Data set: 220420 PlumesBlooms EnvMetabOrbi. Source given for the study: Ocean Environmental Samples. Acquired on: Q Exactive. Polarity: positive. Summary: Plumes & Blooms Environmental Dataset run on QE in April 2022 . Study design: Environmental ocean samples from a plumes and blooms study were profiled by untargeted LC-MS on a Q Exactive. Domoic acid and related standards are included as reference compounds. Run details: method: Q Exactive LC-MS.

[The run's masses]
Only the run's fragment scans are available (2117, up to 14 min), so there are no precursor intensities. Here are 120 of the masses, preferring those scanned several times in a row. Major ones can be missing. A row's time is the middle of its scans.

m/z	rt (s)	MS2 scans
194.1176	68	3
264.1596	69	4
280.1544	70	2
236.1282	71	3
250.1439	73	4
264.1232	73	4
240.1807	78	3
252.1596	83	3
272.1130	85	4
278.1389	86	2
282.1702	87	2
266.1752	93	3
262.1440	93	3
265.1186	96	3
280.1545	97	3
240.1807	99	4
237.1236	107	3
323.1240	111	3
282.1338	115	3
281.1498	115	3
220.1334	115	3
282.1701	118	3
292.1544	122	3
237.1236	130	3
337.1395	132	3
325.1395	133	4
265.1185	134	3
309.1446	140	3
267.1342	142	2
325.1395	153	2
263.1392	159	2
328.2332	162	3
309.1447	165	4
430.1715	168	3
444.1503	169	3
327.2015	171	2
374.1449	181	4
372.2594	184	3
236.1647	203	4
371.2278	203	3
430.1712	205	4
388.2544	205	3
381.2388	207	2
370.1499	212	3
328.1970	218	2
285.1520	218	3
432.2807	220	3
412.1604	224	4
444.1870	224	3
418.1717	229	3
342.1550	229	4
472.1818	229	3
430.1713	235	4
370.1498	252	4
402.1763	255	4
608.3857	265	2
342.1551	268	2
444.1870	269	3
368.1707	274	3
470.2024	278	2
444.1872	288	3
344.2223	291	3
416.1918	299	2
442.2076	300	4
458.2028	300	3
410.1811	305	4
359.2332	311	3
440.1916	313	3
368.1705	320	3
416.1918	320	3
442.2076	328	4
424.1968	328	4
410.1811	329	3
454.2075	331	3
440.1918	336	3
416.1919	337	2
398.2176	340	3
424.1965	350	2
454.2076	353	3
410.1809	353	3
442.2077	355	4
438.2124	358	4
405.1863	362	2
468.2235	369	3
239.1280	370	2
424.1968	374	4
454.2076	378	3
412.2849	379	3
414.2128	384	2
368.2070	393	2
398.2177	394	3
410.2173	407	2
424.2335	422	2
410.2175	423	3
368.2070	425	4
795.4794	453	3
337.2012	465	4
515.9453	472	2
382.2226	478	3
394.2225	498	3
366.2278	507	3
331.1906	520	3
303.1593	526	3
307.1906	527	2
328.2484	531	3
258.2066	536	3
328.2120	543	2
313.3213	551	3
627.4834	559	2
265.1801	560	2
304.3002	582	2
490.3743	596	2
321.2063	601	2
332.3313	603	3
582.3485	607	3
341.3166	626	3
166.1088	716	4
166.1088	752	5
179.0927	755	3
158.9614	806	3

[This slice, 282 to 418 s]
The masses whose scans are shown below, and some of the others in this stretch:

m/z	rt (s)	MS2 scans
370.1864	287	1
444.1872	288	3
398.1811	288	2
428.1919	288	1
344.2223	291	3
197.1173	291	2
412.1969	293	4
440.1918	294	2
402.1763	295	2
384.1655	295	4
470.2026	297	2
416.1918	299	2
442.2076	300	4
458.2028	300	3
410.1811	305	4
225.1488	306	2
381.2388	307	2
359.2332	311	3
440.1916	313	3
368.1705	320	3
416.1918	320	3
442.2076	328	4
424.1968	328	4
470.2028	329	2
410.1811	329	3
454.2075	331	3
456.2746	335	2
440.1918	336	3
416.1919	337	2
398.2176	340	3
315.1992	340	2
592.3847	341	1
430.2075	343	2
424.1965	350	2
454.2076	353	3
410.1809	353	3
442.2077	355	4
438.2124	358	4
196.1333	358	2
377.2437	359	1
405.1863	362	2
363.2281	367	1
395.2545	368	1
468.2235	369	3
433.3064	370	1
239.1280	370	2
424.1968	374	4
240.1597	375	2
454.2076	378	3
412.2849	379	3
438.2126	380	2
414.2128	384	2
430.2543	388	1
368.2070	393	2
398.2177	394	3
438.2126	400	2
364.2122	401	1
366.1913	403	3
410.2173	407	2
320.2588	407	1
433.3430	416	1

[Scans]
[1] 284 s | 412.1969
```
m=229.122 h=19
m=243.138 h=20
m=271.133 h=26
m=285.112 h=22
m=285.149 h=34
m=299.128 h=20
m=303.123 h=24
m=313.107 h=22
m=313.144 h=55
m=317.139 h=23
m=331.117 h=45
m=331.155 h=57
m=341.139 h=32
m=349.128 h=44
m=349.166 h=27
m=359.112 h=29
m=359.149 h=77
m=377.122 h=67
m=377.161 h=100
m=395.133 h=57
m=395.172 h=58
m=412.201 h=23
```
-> C20H30NO8+; most likely C20H26O8 as [M+NH4]+. No structure assigned. (p = 0.95).
Peak formulas, by exact mass: m/z 229.122 C15H17O2+; m/z 243.138 C16H19O2+; m/z 271.133 C17H19O3+; m/z 285.112 C17H17O4+; m/z 285.149 C18H21O3+; m/z 299.128 C18H19O4+; m/z 303.123 C17H19O5+; m/z 313.107 C18H17O5+; m/z 313.144 C19H21O4+; m/z 317.139 C18H21O5+; m/z 331.117 C18H19O6+; m/z 331.155 C19H23O5+; m/z 341.139 C20H21O5+; m/z 349.128 C18H21O7+; m/z 349.166 C19H25O6+ loss of CH5NO2; m/z 359.149 C20H23O6+ loss of 2 H2O + NH3; m/z 377.161 C20H25O7+ loss of H2O + NH3; m/z 395.172 C20H27O8+ loss of NH3; m/z 412.201 C20H30NO8+ precursor

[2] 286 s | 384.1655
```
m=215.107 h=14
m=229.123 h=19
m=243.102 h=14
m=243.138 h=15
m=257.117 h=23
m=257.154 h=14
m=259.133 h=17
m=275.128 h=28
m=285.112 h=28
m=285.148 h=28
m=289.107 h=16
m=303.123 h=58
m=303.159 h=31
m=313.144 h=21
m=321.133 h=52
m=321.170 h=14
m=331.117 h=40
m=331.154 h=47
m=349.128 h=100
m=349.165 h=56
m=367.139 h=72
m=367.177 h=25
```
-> C18H26NO8+; most likely C18H22O8 as [M+NH4]+. No structure assigned. (p = 0.98).
Peak formulas, by exact mass: m/z 215.107 C14H15O2+; m/z 229.123 C15H17O2+; m/z 243.102 C15H15O3+; m/z 243.138 C16H19O2+; m/z 257.117 C16H17O3+; m/z 257.154 C17H21O2+; m/z 259.133 C16H19O3+; m/z 275.128 C16H19O4+; m/z 285.112 C17H17O4+; m/z 289.107 C16H17O5+; m/z 303.123 C17H19O5+; m/z 321.133 C17H21O6+ loss of CH5NO2; m/z 331.117 C18H19O6+ loss of 2 H2O + NH3; m/z 349.128 C18H21O7+ loss of H2O + NH3; m/z 367.139 C18H23O8+ loss of NH3

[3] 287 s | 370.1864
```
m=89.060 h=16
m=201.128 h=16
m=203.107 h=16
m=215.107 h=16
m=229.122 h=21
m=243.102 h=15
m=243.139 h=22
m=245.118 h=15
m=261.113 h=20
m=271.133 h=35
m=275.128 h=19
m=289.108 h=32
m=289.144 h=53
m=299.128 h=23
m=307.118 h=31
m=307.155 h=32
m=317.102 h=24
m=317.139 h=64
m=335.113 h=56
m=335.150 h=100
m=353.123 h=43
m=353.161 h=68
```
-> C18H28NO7+; most likely C18H24O7 as [M+NH4]+. No structure assigned. (p = 1.00).
Peak formulas, by exact mass: m/z 89.060 C4H9O2+; m/z 201.128 C14H17O+; m/z 203.107 C13H15O2+; m/z 229.122 C15H17O2+; m/z 243.102 C15H15O3+; m/z 243.139 C16H19O2+; m/z 245.118 C15H17O3+; m/z 261.113 C15H17O4+; m/z 271.133 C17H19O3+; m/z 275.128 C16H19O4+; m/z 289.108 C16H17O5+; m/z 289.144 C17H21O4+; m/z 299.128 C18H19O4+; m/z 307.118 C16H19O6+; m/z 307.155 C17H23O5+ loss of CH5NO2; m/z 317.139 C18H21O5+ loss of 2 H2O + NH3; m/z 335.150 C18H23O6+ loss of H2O + NH3; m/z 353.161 C18H25O7+ loss of NH3

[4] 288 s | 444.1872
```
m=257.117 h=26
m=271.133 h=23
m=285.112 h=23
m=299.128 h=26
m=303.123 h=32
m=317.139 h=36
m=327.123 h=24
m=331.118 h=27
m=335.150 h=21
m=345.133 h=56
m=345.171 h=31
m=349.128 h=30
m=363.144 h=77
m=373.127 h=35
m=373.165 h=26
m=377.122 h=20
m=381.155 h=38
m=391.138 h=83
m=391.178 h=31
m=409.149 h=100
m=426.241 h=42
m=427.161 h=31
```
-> C20H30NO10+; most likely C20H26O10 as [M+NH4]+. No structure assigned. (p = 0.98).
Peak formulas, by exact mass: m/z 271.133 C17H19O3+; m/z 285.112 C17H17O4+; m/z 299.128 C18H19O4+; m/z 303.123 C17H19O5+; m/z 317.139 C18H21O5+; m/z 327.123 C19H19O5+; m/z 331.118 C18H19O6+; m/z 335.150 C18H23O6+; m/z 345.133 C19H21O6+; m/z 349.128 C18H21O7+; m/z 363.144 C19H23O7+; m/z 381.155 C19H25O8+ loss of CH5NO2; m/z 391.138 C20H23O8+ loss of 2 H2O + NH3; m/z 409.149 C20H25O9+ loss of H2O + NH3; m/z 427.161 C20H27O10+ loss of NH3

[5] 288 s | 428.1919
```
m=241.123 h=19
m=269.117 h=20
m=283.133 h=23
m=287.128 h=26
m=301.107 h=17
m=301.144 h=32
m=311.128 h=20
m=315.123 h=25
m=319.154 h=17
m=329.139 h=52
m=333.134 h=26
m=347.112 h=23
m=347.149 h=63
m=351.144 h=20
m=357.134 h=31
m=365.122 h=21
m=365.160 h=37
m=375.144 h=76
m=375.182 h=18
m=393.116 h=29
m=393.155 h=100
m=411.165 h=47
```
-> C20H30NO9+; most likely C20H26O9 as [M+NH4]+. No structure assigned. (p = 0.99).
Peak formulas, by exact mass: m/z 269.117 C17H17O3+; m/z 283.133 C18H19O3+; m/z 287.128 C17H19O4+; m/z 301.107 C17H17O5+; m/z 301.144 C18H21O4+; m/z 311.128 C19H19O4+; m/z 315.123 C18H19O5+; m/z 319.154 C18H23O5+; m/z 329.139 C19H21O5+; m/z 333.134 C18H21O6+; m/z 347.112 C18H19O7+; m/z 347.149 C19H23O6+; m/z 351.144 C18H23O7+ loss of C2H7NO2; m/z 357.134 C20H21O6+; m/z 365.160 C19H25O7+ loss of CH5NO2; m/z 375.144 C20H23O7+ loss of 2 H2O + NH3; m/z 393.155 C20H25O8+ loss of H2O + NH3; m/z 411.165 C20H27O9+ loss of NH3

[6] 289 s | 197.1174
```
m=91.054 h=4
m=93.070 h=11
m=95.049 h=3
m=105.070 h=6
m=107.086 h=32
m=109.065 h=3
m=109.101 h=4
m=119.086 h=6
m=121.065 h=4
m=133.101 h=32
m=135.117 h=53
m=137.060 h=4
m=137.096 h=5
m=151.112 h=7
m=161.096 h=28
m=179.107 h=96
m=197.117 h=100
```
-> Loliolide, C11H16O3, [M+H]+, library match (level 2). SMILES CC1(C)CC(O)CC2(C)OC(=O)C=C12. Compound class: Organoheterocyclic compounds / Benzofurans.
Peak formulas, by exact mass: m/z 91.054 C7H7+; m/z 93.070 C7H9+; m/z 95.049 C6H7O+; m/z 105.070 C8H9+ loss of C3H8O3; m/z 107.086 C8H11+ loss of C3H6O3; m/z 109.065 C7H9O+ loss of C4H8O2; m/z 109.101 C8H13+ loss of C3H4O3; m/z 119.086 C9H11+ loss of C2H6O3; m/z 121.065 C8H9O+ loss of C3H8O2; m/z 133.101 C10H13+ loss of CH2O2 + H2O; m/z 135.117 C10H15+ loss of CH2O3; m/z 137.060 C8H9O2+ loss of C3H8O; m/z 137.096 C9H13O+ loss of C2H4O2; m/z 151.112 C10H15O+ loss of CH2O2; m/z 161.096 C11H13O+ loss of 2 H2O; m/z 179.107 C11H15O2+ loss of H2O; m/z 197.117 C11H17O3+ precursor

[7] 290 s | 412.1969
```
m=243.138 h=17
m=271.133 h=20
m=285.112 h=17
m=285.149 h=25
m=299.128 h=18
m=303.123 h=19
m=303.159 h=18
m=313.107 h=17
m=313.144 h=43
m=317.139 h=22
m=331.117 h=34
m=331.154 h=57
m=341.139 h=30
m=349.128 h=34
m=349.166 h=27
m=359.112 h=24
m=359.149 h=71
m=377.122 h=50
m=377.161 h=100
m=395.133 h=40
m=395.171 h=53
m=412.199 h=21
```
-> C20H30NO8+; most likely C20H26O8 as [M+NH4]+. No structure assigned. (p = 0.99).
Peak formulas, by exact mass: m/z 243.138 C16H19O2+; m/z 271.133 C17H19O3+; m/z 285.112 C17H17O4+; m/z 285.149 C18H21O3+; m/z 299.128 C18H19O4+; m/z 303.123 C17H19O5+; m/z 303.159 C18H23O4+; m/z 313.107 C18H17O5+; m/z 313.144 C19H21O4+; m/z 317.139 C18H21O5+; m/z 331.117 C18H19O6+; m/z 331.154 C19H23O5+; m/z 341.139 C20H21O5+; m/z 349.128 C18H21O7+; m/z 349.166 C19H25O6+ loss of CH5NO2; m/z 359.149 C20H23O6+ loss of 2 H2O + NH3; m/z 377.161 C20H25O7+ loss of H2O + NH3; m/z 395.171 C20H27O8+ loss of NH3; m/z 412.199 C20H30NO8+ precursor

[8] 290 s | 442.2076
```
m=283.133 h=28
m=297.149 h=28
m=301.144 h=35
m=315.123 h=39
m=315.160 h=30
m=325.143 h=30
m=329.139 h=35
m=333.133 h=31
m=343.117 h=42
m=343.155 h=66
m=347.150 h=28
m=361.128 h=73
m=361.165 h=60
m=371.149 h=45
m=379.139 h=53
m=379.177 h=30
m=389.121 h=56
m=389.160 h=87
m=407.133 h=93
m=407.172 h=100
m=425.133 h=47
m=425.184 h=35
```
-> C21H32NO9+; most likely C21H28O9 as [M+NH4]+. No structure assigned. (p = 0.91).
Peak formulas, by exact mass: m/z 283.133 C18H19O3+; m/z 297.149 C19H21O3+; m/z 301.144 C18H21O4+; m/z 315.123 C18H19O5+; m/z 315.160 C19H23O4+; m/z 325.143 C20H21O4+; m/z 329.139 C19H21O5+; m/z 333.133 C18H21O6+; m/z 343.117 C19H19O6+; m/z 343.155 C20H23O5+; m/z 347.150 C19H23O6+; m/z 361.128 C19H21O7+; m/z 361.165 C20H25O6+; m/z 371.149 C21H23O6+; m/z 379.139 C19H23O8+; m/z 389.160 C21H25O7+ loss of 2 H2O + NH3; m/z 407.172 C21H27O8+ loss of H2O + NH3

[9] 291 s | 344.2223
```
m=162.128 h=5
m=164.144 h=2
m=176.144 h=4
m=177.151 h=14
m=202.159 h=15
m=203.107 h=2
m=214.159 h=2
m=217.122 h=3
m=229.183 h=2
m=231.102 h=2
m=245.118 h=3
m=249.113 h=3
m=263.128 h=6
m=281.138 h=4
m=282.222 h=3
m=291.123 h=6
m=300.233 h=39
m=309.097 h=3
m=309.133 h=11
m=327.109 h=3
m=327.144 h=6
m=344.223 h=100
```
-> The ion is C21H30NO3+. (p = 0.94).
Peak formulas, by exact mass: m/z 162.128 C11H16N+; m/z 164.144 C11H18N+; m/z 176.144 C12H18N+; m/z 177.151 C12H19N+•; m/z 202.159 C14H20N+; m/z 203.107 C13H15O2+; m/z 214.159 C15H20N+; m/z 217.122 C14H17O2+; m/z 231.102 C14H15O3+; m/z 245.118 C15H17O3+ loss of C6H13N; m/z 282.222 C20H28N+ loss of CH2O3; m/z 300.233 C20H30NO+ loss of CO2; m/z 344.223 C21H30NO3+ precursor

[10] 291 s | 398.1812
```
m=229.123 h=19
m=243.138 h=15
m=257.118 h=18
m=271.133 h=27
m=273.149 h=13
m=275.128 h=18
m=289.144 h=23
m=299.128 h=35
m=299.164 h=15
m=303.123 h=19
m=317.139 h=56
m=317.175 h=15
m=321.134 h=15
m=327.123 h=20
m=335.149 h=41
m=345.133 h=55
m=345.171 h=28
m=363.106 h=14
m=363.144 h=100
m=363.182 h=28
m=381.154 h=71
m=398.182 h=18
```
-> C19H28NO8+; most likely C19H24O8 as [M+NH4]+. No structure assigned. (p = 0.99).
Peak formulas, by exact mass: m/z 229.123 C15H17O2+; m/z 243.138 C16H19O2+; m/z 257.118 C16H17O3+; m/z 271.133 C17H19O3+; m/z 273.149 C17H21O3+; m/z 275.128 C16H19O4+; m/z 289.144 C17H21O4+; m/z 299.128 C18H19O4+; m/z 303.123 C17H19O5+; m/z 317.139 C18H21O5+; m/z 321.134 C17H21O6+ loss of C2H7NO2; m/z 327.123 C19H19O5+; m/z 335.149 C18H23O6+ loss of CH5NO2; m/z 345.133 C19H21O6+ loss of 2 H2O + NH3; m/z 363.144 C19H23O7+ loss of H2O + NH3; m/z 381.154 C19H25O8+ loss of NH3; m/z 398.182 C19H28NO8+ precursor

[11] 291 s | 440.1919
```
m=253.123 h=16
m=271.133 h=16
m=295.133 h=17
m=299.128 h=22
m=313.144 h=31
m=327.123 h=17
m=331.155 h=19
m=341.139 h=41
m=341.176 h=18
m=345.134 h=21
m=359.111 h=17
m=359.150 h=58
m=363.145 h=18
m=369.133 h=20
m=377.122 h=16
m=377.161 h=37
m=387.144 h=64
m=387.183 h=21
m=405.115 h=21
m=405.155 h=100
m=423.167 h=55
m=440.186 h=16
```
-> C21H30NO9+; most likely C21H26O9 as [M+NH4]+. No structure assigned. (p = 0.95).
Peak formulas, by exact mass: m/z 271.133 C17H19O3+; m/z 295.133 C19H19O3+; m/z 299.128 C18H19O4+; m/z 313.144 C19H21O4+; m/z 327.123 C19H19O5+; m/z 331.155 C19H23O5+; m/z 341.139 C20H21O5+; m/z 345.134 C19H21O6+; m/z 359.150 C20H23O6+; m/z 363.145 C19H23O7+ loss of C2H7NO2; m/z 369.133 C21H21O6+; m/z 377.161 C20H25O7+ loss of CH5NO2; m/z 387.144 C21H23O7+ loss of 2 H2O + NH3; m/z 405.155 C21H25O8+ loss of H2O + NH3

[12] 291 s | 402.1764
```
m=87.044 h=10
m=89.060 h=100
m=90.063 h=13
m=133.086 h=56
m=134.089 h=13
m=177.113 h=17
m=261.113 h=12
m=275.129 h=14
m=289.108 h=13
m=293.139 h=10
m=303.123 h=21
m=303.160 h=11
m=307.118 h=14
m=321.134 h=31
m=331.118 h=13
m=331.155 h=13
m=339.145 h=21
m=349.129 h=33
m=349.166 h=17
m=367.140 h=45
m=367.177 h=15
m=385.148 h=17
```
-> C18H28NO9+; most likely C18H24O9 as [M+NH4]+. No structure assigned. (p = 0.99).
Peak formulas, by exact mass: m/z 87.044 C4H7O2+; m/z 89.060 C4H9O2+; m/z 133.086 C6H13O3+; m/z 177.113 C8H17O4+; m/z 261.113 C15H17O4+; m/z 275.129 C16H19O4+; m/z 289.108 C16H17O5+; m/z 293.139 C16H21O5+; m/z 303.123 C17H19O5+; m/z 307.118 C16H19O6+; m/z 321.134 C17H21O6+; m/z 331.118 C18H19O6+; m/z 339.145 C17H23O7+ loss of CH5NO2; m/z 349.129 C18H21O7+ loss of 2 H2O + NH3; m/z 367.140 C18H23O8+ loss of H2O + NH3

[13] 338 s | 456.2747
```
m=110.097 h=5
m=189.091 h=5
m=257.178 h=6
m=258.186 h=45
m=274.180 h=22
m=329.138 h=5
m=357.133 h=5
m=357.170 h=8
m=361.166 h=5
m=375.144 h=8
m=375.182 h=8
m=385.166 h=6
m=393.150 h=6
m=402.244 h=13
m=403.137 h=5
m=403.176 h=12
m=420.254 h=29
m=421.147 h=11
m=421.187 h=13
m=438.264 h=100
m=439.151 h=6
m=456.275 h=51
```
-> The ion is C27H38NO5+. (p = 0.91).
Peak formulas, by exact mass: m/z 110.097 C7H12N+; m/z 189.091 C12H13O2+; m/z 258.186 C17H24NO+; m/z 274.180 C17H24NO2+; m/z 329.138 C19H21O5+; m/z 357.170 C21H25O5+ loss of C6H13N; m/z 402.244 C27H32NO2+ loss of 3 H2O; m/z 420.254 C27H34NO3+ loss of 2 H2O; m/z 438.264 C27H36NO4+ loss of H2O; m/z 456.275 C27H38NO5+ precursor

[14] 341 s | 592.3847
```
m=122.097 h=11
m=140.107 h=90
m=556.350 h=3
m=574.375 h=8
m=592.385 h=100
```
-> The ion is C33H54NO8+. (p = 0.91).
Peak formulas, by exact mass: m/z 122.097 C8H12N+; m/z 140.107 C8H14NO+; m/z 574.375 C33H52NO7+ loss of H2O; m/z 592.385 C33H54NO8+ precursor

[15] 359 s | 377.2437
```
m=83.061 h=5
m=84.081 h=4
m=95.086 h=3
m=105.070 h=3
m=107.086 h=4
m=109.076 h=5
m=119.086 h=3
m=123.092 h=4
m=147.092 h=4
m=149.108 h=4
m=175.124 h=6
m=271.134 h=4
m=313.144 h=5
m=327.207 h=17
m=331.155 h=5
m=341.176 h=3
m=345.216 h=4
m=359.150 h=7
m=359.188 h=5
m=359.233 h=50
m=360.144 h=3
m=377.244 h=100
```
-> C21H33N2O4+; most likely C21H32N2O4 as [M+H]+. No structure assigned. (p = 0.87).
Peak formulas, by exact mass: m/z 83.061 C4H7N2+; m/z 84.081 C5H10N+; m/z 95.086 C7H11+; m/z 105.070 C8H9+; m/z 107.086 C8H11+; m/z 109.076 C6H9N2+; m/z 119.086 C9H11+; m/z 123.092 C7H11N2+; m/z 147.092 C9H11N2+; m/z 149.108 C9H13N2+; m/z 175.124 C11H15N2+; m/z 327.207 C20H27N2O2+; m/z 359.233 C21H31N2O3+ loss of H2O; m/z 377.244 C21H33N2O4+ precursor

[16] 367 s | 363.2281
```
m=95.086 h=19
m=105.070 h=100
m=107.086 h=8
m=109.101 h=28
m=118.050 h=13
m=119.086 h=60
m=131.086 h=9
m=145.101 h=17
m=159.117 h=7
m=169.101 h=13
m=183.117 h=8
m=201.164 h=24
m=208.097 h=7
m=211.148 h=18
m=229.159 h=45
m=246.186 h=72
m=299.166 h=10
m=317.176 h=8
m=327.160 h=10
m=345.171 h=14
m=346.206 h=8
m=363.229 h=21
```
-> C20H31N2O4+; most likely C20H30N2O4 as [M+H]+. No structure assigned. (p = 0.72).
Peak formulas, by exact mass: m/z 95.086 C7H11+; m/z 105.070 C8H9+; m/z 107.086 C8H11+; m/z 109.101 C8H13+; m/z 118.050 C4H8NO3+; m/z 119.086 C9H11+; m/z 131.086 C10H11+; m/z 145.101 C11H13+; m/z 159.117 C12H15+; m/z 169.101 C13H13+; m/z 183.117 C14H15+; m/z 201.164 C15H21+; m/z 208.097 C11H14NO3+; m/z 211.148 C16H19+; m/z 229.159 C16H21O+; m/z 246.186 C16H24NO+; m/z 317.176 C19H25O4+ loss of CH6N2; m/z 363.229 C20H31N2O4+ precursor

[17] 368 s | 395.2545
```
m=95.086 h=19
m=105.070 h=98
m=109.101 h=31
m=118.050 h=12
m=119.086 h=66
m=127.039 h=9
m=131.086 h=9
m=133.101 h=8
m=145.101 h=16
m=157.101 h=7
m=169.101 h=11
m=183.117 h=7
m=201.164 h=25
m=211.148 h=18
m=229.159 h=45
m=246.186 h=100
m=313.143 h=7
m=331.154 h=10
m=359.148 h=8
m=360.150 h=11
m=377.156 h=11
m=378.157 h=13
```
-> Tentative composition C21H35N2O5+. Another ion of the same compound would help confirm this. (p = 0.65).
Peak formulas, by exact mass: m/z 95.086 C7H11+; m/z 105.070 C8H9+; m/z 109.101 C8H13+; m/z 118.050 C4H8NO3+; m/z 119.086 C9H11+; m/z 127.039 C6H7O3+; m/z 131.086 C10H11+; m/z 133.101 C10H13+; m/z 145.101 C11H13+; m/z 157.101 C12H13+; m/z 169.101 C13H13+; m/z 183.117 C14H15+; m/z 201.164 C15H21+; m/z 211.148 C16H19+; m/z 229.159 C16H21O+; m/z 246.186 C16H24NO+

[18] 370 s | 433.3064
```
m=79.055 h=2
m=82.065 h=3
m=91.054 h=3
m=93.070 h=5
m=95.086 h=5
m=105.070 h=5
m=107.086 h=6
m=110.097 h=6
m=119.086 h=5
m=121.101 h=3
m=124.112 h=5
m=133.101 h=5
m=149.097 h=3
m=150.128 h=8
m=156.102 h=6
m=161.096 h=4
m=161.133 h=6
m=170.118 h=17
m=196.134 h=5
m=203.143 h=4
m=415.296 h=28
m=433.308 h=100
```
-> The ion is C25H41N2O4+. (p = 0.99).
Peak formulas, by exact mass: m/z 79.055 C6H7+; m/z 82.065 C5H8N+; m/z 91.054 C7H7+; m/z 93.070 C7H9+; m/z 95.086 C7H11+; m/z 105.070 C8H9+; m/z 107.086 C8H11+; m/z 110.097 C7H12N+; m/z 119.086 C9H11+; m/z 121.101 C9H13+; m/z 124.112 C8H14N+; m/z 133.101 C10H13+; m/z 149.097 C10H13O+; m/z 150.128 C10H16N+; m/z 156.102 C8H14NO2+; m/z 161.096 C11H13O+; m/z 161.133 C12H17+; m/z 170.118 C9H16NO2+; m/z 196.134 C11H18NO2+; m/z 203.143 C14H19O+; m/z 415.296 C25H39N2O3+ loss of H2O; m/z 433.308 C25H41N2O4+ precursor

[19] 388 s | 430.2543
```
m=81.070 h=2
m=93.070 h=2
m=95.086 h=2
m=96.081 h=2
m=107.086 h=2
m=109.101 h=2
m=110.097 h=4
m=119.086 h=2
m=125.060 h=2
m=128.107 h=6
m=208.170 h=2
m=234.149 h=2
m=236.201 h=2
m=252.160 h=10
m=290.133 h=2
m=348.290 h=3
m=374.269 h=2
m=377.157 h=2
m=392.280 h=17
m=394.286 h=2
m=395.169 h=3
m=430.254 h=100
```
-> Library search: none. No confident formula. Low-mass fragments fit 128.107 C7H14NO+, 125.060 C7H9O2+, 119.086 C9H11+, 110.097 C7H12N+, 109.101 C8H13+, 107.086 C8H11+, 96.081 C6H10N+, 95.086 C7H11+, 93.070 C7H9+, 81.070 C6H9+.

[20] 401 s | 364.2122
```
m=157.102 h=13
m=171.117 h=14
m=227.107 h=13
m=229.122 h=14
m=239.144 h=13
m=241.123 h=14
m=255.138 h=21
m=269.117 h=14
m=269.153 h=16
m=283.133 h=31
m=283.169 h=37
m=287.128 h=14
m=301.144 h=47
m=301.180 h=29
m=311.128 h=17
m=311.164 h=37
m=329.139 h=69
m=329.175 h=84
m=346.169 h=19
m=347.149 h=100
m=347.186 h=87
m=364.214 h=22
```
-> C20H30NO5+; most likely C20H26O5 as [M+NH4]+. No structure assigned. (p = 0.95).
Peak formulas, by exact mass: m/z 157.102 C12H13+; m/z 171.117 C13H15+; m/z 229.122 C15H17O2+; m/z 239.144 C17H19O+; m/z 255.138 C17H19O2+; m/z 269.117 C17H17O3+; m/z 283.133 C18H19O3+; m/z 283.169 C19H23O2+; m/z 287.128 C17H19O4+; m/z 301.144 C18H21O4+; m/z 301.180 C19H25O3+ loss of CH5NO2; m/z 311.164 C20H23O3+ loss of 2 H2O + NH3; m/z 329.175 C20H25O4+ loss of H2O + NH3; m/z 347.186 C20H27O5+ loss of NH3; m/z 364.214 C20H30NO5+ precursor

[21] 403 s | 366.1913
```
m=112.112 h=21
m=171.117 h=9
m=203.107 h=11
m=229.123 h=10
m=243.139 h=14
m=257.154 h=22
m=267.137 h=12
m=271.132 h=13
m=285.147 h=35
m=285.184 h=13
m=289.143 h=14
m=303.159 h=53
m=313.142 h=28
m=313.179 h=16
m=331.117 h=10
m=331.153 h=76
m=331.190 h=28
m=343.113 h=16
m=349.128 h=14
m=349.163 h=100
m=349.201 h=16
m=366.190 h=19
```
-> The ion is C19H28NO6+. A better scan would help confirm this.

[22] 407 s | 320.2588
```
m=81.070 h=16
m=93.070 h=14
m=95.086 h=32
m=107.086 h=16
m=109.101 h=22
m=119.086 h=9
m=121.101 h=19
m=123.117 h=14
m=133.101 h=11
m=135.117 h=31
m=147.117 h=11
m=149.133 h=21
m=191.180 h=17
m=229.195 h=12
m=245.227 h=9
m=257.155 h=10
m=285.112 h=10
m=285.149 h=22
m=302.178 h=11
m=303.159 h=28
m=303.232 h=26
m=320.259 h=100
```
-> The ion is C20H34NO2+. (p = 0.99).
Peak formulas, by exact mass: m/z 81.070 C6H9+; m/z 93.070 C7H9+; m/z 95.086 C7H11+; m/z 107.086 C8H11+; m/z 109.101 C8H13+; m/z 119.086 C9H11+; m/z 121.101 C9H13+; m/z 123.117 C9H15+; m/z 133.101 C10H13+; m/z 135.117 C10H15+; m/z 147.117 C11H15+; m/z 149.133 C11H17+; m/z 191.180 C14H23+; m/z 229.195 C17H25+ loss of C3H9NO2; m/z 245.227 C18H29+ loss of C2H5NO2; m/z 303.232 C20H31O2+ loss of NH3; m/z 320.259 C20H34NO2+ precursor

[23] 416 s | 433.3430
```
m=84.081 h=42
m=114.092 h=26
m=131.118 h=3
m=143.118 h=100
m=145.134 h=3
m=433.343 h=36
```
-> Tentative composition C26H45N2O3+. (p = 0.64).
Peak formulas, by exact mass: m/z 84.081 C5H10N+; m/z 114.092 C6H12NO+; m/z 143.118 C7H15N2O+; m/z 433.343 C26H45N2O3+ precursor

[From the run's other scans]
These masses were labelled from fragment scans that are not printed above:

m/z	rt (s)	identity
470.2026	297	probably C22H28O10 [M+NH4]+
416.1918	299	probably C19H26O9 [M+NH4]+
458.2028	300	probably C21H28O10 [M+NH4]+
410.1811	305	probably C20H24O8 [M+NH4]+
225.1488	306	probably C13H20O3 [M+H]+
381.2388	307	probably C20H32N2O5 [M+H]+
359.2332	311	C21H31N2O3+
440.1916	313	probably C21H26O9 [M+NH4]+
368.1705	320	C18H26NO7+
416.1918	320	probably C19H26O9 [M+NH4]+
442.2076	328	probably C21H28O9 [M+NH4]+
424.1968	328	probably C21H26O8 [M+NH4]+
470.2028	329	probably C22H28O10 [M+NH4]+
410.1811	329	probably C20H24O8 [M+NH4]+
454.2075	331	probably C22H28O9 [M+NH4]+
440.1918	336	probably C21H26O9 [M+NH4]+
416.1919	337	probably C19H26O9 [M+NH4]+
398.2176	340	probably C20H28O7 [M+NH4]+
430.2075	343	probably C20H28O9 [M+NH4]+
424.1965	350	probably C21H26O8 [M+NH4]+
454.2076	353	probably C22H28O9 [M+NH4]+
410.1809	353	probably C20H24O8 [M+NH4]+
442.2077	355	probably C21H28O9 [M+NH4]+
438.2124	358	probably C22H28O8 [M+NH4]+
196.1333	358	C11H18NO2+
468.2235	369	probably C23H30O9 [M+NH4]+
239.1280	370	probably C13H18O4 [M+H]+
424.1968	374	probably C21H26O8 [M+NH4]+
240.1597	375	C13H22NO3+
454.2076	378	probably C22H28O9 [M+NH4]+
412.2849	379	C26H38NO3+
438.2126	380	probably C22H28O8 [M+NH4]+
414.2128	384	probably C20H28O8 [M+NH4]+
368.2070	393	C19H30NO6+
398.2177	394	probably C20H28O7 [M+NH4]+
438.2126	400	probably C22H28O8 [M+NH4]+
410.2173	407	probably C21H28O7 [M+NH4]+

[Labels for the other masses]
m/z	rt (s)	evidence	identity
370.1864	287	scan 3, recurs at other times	probably C18H24O7 [M+NH4]+ (perhaps background, or a peak's tail)
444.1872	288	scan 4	probably C20H26O10 [M+NH4]+
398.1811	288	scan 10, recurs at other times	probably C19H24O8 [M+NH4]+ (perhaps background, or a peak's tail)
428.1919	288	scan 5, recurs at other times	probably C20H26O9 [M+NH4]+ (perhaps background, or a peak's tail)
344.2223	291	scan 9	C21H30NO3+
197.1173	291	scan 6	putatively Loliolide, C11H16O3 [M+H]+
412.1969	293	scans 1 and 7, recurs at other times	probably C20H26O8 [M+NH4]+ (perhaps background, or a peak's tail)
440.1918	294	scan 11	probably C21H26O9 [M+NH4]+
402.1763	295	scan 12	probably C18H24O9 [M+NH4]+
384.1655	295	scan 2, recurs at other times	probably C18H22O8 [M+NH4]+ (perhaps background, or a peak's tail)
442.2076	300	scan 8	probably C21H28O9 [M+NH4]+
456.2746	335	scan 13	C27H38NO5+
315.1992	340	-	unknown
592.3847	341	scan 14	C33H54NO8+
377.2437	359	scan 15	probably C21H32N2O4 [M+H]+
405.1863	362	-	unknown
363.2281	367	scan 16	probably C20H30N2O4 [M+H]+
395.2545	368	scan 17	tentatively C21H35N2O5+
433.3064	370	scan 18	C25H41N2O4+
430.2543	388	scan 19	unknown
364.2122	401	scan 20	probably C20H26O5 [M+NH4]+
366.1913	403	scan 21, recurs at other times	probably C19H28NO6+ (perhaps background, or a peak's tail)
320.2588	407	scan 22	C20H34NO2+
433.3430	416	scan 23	tentatively C26H45N2O3+